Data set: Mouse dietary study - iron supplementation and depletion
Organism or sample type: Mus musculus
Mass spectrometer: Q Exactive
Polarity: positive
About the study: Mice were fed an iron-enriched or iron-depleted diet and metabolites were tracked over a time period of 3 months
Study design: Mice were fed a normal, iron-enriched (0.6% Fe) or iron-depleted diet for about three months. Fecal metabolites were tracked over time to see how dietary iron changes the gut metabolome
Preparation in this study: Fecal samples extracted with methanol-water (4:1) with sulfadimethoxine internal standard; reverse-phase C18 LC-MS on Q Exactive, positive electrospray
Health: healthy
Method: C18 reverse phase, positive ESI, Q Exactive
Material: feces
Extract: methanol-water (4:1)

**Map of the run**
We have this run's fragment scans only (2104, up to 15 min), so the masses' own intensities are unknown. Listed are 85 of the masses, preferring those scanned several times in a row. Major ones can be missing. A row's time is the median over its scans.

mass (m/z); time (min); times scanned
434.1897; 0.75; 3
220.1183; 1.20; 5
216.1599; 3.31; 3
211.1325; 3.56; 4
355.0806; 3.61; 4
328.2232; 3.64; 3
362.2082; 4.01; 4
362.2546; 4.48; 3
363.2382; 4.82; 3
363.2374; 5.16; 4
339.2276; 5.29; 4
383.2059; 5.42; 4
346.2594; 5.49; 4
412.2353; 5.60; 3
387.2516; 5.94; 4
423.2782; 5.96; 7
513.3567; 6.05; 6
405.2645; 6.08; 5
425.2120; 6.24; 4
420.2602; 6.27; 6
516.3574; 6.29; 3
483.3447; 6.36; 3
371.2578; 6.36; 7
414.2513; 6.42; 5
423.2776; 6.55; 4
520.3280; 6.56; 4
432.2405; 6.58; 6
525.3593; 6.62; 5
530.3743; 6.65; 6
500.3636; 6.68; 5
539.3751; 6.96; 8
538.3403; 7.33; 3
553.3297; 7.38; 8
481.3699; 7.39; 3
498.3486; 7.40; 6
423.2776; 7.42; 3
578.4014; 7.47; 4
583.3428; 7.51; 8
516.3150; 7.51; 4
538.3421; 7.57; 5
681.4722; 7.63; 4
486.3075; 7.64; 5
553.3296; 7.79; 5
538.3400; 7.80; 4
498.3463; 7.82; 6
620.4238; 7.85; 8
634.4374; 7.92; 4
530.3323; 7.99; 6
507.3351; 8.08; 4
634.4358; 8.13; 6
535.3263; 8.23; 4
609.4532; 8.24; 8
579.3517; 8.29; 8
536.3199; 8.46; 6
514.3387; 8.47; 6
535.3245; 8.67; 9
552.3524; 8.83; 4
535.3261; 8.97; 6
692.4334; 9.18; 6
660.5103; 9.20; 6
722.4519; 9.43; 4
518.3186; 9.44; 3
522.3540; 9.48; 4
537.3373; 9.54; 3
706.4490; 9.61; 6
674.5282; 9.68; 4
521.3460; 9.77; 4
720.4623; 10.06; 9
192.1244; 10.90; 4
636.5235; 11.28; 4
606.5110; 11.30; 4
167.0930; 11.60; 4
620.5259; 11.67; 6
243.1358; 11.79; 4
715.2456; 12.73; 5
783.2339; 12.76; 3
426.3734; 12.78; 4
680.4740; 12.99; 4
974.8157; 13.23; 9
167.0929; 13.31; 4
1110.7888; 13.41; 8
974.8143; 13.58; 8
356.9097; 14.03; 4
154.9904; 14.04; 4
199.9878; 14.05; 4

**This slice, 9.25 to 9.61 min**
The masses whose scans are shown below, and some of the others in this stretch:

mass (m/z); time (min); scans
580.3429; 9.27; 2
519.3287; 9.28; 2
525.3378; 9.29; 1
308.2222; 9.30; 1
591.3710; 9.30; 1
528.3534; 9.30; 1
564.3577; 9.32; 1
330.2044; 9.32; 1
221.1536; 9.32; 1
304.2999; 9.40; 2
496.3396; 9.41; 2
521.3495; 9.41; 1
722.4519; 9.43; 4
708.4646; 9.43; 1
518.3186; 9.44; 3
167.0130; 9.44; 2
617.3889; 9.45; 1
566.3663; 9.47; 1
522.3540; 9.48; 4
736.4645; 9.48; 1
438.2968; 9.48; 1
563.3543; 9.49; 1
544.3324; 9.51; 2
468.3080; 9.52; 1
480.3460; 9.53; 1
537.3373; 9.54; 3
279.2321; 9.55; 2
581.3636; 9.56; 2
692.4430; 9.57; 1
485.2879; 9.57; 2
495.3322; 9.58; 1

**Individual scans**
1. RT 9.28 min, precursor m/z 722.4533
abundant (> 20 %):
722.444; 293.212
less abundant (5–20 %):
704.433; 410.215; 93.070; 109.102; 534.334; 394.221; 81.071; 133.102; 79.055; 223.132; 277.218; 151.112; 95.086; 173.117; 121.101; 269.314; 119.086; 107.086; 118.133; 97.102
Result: Low-mass fragments fit 133.102 C10H13+, 121.101 C9H13+, 119.086 C9H11+, 109.102 C8H13+, 107.086 C8H11+, 97.102 C7H13+, 95.086 C7H11+, 93.070 C7H9+, 81.071 C6H9+, 79.055 C6H7+.

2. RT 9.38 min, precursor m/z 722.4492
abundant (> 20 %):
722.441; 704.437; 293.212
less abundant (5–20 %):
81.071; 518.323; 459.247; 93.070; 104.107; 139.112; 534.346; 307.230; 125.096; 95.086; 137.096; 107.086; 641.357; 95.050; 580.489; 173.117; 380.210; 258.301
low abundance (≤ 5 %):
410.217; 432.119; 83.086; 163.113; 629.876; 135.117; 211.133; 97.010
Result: Low-mass fragments fit 163.113 C11H15O+, 135.117 C10H15+, 107.086 C8H11+, 104.107 C5H14NO+, 95.086 C7H11+, 95.050 C6H7O+, 93.070 C7H9+, 83.086 C6H11+, 81.071 C6H9+.

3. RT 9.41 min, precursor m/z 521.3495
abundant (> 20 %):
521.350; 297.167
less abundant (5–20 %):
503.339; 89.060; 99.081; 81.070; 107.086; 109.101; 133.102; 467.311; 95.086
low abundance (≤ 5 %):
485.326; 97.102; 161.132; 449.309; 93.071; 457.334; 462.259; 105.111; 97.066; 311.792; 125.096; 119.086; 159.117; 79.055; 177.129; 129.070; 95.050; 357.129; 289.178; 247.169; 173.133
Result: Best ion formula, uncertain: C30H49O7+. Estimated probability 0.78.
Annotated peaks: 79.055: C6H7+; 81.070: C6H9+; 93.071: C7H9+; 95.050: C6H7O+; 95.086: C7H11+; 97.066: C6H9O+; 97.102: C7H13+; 99.081: C6H11O+; 107.086: C8H11+; 109.101: C8H13+; 119.086: C9H11+; 125.096: C8H13O+; 129.070: C10H9+; 133.102: C10H13+; 159.117: C12H15+; 173.133: C13H17+; 177.129: C12H17O+; 449.309: C30H41O3+; 457.334: C29H45O4+ (loss of CH2O2 + H2O); 485.326: C30H45O5+ (loss of 2 H2O); 503.339: C30H47O6+ (loss of H2O); 521.350: C30H49O7+ (precursor)

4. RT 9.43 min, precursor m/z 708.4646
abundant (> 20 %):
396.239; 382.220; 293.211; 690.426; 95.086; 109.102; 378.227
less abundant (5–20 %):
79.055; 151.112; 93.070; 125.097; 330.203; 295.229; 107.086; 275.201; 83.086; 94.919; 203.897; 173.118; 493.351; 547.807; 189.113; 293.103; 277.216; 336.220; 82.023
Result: Low-mass fragments fit 125.097 C8H13O+, 109.102 C8H13+, 107.086 C8H11+, 95.086 C7H11+, 93.070 C7H9+, 83.086 C6H11+, 79.055 C6H7+.

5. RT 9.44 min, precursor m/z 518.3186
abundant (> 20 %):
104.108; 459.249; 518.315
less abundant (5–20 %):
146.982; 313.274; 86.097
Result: Probably LPC 16:0, C24H50NO7P, as [M+Na]+. Estimated probability 0.73.
Annotated peaks: 86.097: C5H12N+; 104.108: C5H14NO+; 146.982: C2H5NaO4P+; 313.274: C19H37O3+; 459.249: C21H41NaO7P+ (loss of C3H9N)

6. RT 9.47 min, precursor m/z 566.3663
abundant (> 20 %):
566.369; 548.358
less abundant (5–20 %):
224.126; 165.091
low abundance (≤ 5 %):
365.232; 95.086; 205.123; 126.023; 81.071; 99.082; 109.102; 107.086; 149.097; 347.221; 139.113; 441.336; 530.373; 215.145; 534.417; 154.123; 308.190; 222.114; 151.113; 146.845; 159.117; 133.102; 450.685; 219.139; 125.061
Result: Mass differences fit H2O to 548.358. Formula candidates: C29H53NNaO8+, score 0.88. The first would be C29H53NO8 as [M+Na]+. If C29H53NNaO8+: assigned product ions: 548.358 C29H51NNaO7+, 530.373 C28H52NO8+, 441.336 C27H46NaO3+, 347.221 C19H32NaO4+, 224.126 C10H19NNaO3+, 222.114 C12H16NO3+, 219.139 C14H19O2+, 215.145 C15H19O+, 205.123 C13H17O2+, 165.091 C10H13O2+, 159.117 C12H15+, 154.123 C9H16NO+, 151.113 C10H15O+, 149.097 C10H13O+, 139.113 C9H15O+, 133.102 C10H13+, 125.061 C7H9O2+, 109.102 C8H13+, 107.086 C8H11+, 99.082 C6H11O+, 95.086 C7H11+, 81.071 C6H9+.

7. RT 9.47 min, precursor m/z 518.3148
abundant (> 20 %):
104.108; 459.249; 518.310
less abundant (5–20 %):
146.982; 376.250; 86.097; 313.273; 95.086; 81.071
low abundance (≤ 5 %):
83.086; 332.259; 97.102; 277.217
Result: Low-mass fragments fit 104.108 C5H14NO+, 95.086 C7H11+, 86.097 C5H12N+, 81.071 C6H9+.

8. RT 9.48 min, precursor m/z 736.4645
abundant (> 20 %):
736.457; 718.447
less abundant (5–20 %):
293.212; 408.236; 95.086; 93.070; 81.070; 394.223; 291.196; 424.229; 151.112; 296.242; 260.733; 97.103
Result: Low-mass fragments fit 95.086 C7H11+, 93.070 C7H9+, 81.070 C6H9+.

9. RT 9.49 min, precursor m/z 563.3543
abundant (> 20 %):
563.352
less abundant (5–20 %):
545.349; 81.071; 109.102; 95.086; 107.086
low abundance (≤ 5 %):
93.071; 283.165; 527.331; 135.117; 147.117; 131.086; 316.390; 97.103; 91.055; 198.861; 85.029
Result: Low-mass fragments fit 147.117 C11H15+, 135.117 C10H15+, 131.086 C10H11+, 109.102 C8H13+, 107.086 C8H11+, 95.086 C7H11+, 93.071 C7H9+, 91.055 C7H7+, 85.029 C4H5O2+, 81.071 C6H9+.

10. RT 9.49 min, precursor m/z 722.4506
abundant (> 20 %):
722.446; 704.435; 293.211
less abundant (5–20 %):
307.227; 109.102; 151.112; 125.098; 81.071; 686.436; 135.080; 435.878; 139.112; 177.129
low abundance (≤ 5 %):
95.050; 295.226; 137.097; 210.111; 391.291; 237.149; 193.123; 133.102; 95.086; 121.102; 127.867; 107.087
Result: Low-mass fragments fit 139.112 C9H15O+, 137.097 C9H13O+, 133.102 C10H13+, 121.102 C9H13+, 109.102 C8H13+, 95.086 C7H11+, 95.050 C6H7O+, 81.071 C6H9+.

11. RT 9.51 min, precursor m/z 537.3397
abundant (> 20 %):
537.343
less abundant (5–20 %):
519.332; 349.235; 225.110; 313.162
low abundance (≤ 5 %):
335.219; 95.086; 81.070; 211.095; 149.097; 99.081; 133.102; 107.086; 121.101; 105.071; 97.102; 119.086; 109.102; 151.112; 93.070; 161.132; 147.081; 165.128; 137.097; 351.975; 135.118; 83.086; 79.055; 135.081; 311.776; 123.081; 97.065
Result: Best ion formula, uncertain: C28H50NaO8+. Estimated probability 0.71.
Annotated peaks: 79.055: C6H7+; 81.070: C6H9+; 83.086: C6H11+; 93.070: C7H9+; 95.086: C7H11+; 97.065: C6H9O+; 97.102: C7H13+; 99.081: C6H11O+; 105.071: C8H9+; 107.086: C8H11+; 109.102: C8H13+; 119.086: C9H11+; 121.101: C9H13+; 123.081: C8H11O+; 133.102: C10H13+; 135.081: C9H11O+; 135.118: C10H15+; 137.097: C9H13O+; 147.081: C10H11O+; 149.097: C10H13O+; 151.112: C10H15O+; 161.132: C12H17+; 165.128: C11H17O+; 211.095: C9H16NaO4+; 225.110: C10H18NaO4+; 313.162: C14H26NaO6+; 335.219: C18H32NaO4+; 349.235: C19H34NaO4+; 519.332: C28H48NaO7+ (loss of H2O); 537.343: C28H50NaO8+ (precursor)

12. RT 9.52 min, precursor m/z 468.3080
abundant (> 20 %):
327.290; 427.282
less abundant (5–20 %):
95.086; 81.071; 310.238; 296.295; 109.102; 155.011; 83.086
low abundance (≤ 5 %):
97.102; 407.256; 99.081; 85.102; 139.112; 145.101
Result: Ion formula C22H47NO7P+; adduct and structure open. Estimated probability 0.91.
Annotated peaks: 81.071: C6H9+; 83.086: C6H11+; 95.086: C7H11+; 97.102: C7H13+; 109.102: C8H13+; 155.011: C3H8O5P+; 296.295: C19H38NO+; 327.290: C20H39O3+; 407.256: C20H40O6P+ (loss of C2H7NO); 427.282: C20H44O7P+ (loss of C2H3N)

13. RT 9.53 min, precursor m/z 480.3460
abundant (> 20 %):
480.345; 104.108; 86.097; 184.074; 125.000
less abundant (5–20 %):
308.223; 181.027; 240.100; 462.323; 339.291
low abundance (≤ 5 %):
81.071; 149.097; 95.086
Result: Likely formula C24H50NO6P ([M+H]+, ion C24H51NO6P+). Estimated probability 0.94.
Annotated peaks: 81.071: C6H9+; 86.097: C5H12N+; 104.108: C5H14NO+; 125.000: C2H6O4P+; 181.027: C5H10O5P+; 184.074: C5H15NO4P+; 240.100: C8H19NO5P+; 339.291: C21H39O3+; 480.345: C24H51NO6P+ (precursor)

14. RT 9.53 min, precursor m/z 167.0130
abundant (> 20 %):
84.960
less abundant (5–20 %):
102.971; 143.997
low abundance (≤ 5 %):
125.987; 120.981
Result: Reads as inorganic or metal-containing ion. Estimated probability 0.80.

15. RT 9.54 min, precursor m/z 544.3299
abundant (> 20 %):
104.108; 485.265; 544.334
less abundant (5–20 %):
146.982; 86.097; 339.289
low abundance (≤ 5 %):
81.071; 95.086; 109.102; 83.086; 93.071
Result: Low-mass fragments fit 104.108 C5H14NO+, 86.097 C5H12N+.

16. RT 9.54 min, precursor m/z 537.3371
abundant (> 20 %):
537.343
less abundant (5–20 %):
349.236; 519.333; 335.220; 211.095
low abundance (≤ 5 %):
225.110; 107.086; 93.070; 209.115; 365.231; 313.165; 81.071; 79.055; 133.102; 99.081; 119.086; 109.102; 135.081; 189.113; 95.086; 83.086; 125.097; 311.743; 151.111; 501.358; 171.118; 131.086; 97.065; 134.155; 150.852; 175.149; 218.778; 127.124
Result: Best ion formula, uncertain: C28H50NaO8+. A better scan would help confirm this. Estimated probability 0.69.
Annotated peaks: 79.055: C6H7+; 81.071: C6H9+; 83.086: C6H11+; 93.070: C7H9+; 95.086: C7H11+; 97.065: C6H9O+; 99.081: C6H11O+; 107.086: C8H11+; 109.102: C8H13+; 119.086: C9H11+; 125.097: C8H13O+; 131.086: C10H11+; 133.102: C10H13+; 135.081: C9H11O+; 171.118: C13H15+; 175.149: C13H19+; 189.113: C9H17O4+; 209.115: C10H18NaO3+; 211.095: C9H16NaO4+; 225.110: C10H18NaO4+; 335.220: C18H32NaO4+; 349.236: C19H34NaO4+; 365.231: C19H34NaO5+; 519.333: C28H48NaO7+ (loss of H2O); 537.343: C28H50NaO8+ (precursor)

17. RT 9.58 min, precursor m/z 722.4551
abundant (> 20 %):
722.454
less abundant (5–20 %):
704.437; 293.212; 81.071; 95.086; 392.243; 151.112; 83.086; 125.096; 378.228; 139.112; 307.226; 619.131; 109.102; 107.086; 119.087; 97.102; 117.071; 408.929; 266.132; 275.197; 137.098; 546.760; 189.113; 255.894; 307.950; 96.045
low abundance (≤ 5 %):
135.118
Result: Low-mass fragments fit 135.118 C10H15+, 119.087 C9H11+, 117.071 C9H9+, 109.102 C8H13+, 107.086 C8H11+, 97.102 C7H13+, 96.045 C5H6NO+, 95.086 C7H11+, 83.086 C6H11+, 81.071 C6H9+.

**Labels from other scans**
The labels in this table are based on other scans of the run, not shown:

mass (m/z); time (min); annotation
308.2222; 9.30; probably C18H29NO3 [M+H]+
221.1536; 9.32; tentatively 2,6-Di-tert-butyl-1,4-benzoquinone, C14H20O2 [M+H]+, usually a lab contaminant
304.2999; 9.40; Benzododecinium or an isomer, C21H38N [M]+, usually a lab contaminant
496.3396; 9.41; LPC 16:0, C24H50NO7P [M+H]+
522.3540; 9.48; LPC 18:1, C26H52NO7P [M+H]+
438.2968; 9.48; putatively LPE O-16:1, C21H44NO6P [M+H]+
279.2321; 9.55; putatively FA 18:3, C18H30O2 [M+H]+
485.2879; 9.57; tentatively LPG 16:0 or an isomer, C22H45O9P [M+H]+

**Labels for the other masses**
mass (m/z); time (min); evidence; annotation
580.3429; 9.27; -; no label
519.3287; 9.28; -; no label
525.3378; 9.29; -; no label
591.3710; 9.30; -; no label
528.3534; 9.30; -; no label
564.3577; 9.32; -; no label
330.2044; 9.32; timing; probably [M+Na]+ of the molecule that gives 308.2222 (C18H29NO3)
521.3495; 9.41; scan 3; tentatively C30H49O7+
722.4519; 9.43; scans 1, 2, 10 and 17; no label
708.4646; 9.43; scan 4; no label
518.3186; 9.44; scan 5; likely LPC 16:0, C24H50NO7P [M+Na]+
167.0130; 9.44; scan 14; probably an inorganic or metal-containing ion
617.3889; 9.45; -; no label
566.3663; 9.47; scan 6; no label
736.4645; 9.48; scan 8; no label
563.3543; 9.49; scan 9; no label
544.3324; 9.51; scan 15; no label
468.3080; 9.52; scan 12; C22H47NO7P+
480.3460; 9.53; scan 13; probably C24H50NO6P [M+H]+
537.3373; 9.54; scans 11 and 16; tentatively C28H50NaO8+
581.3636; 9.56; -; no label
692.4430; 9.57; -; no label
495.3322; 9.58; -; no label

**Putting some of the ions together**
- At 9.30 min, 2 masses probably come from one molecule, C18H29NO3: 308.2222 [M+H]+ and 330.2044 [M+Na]+.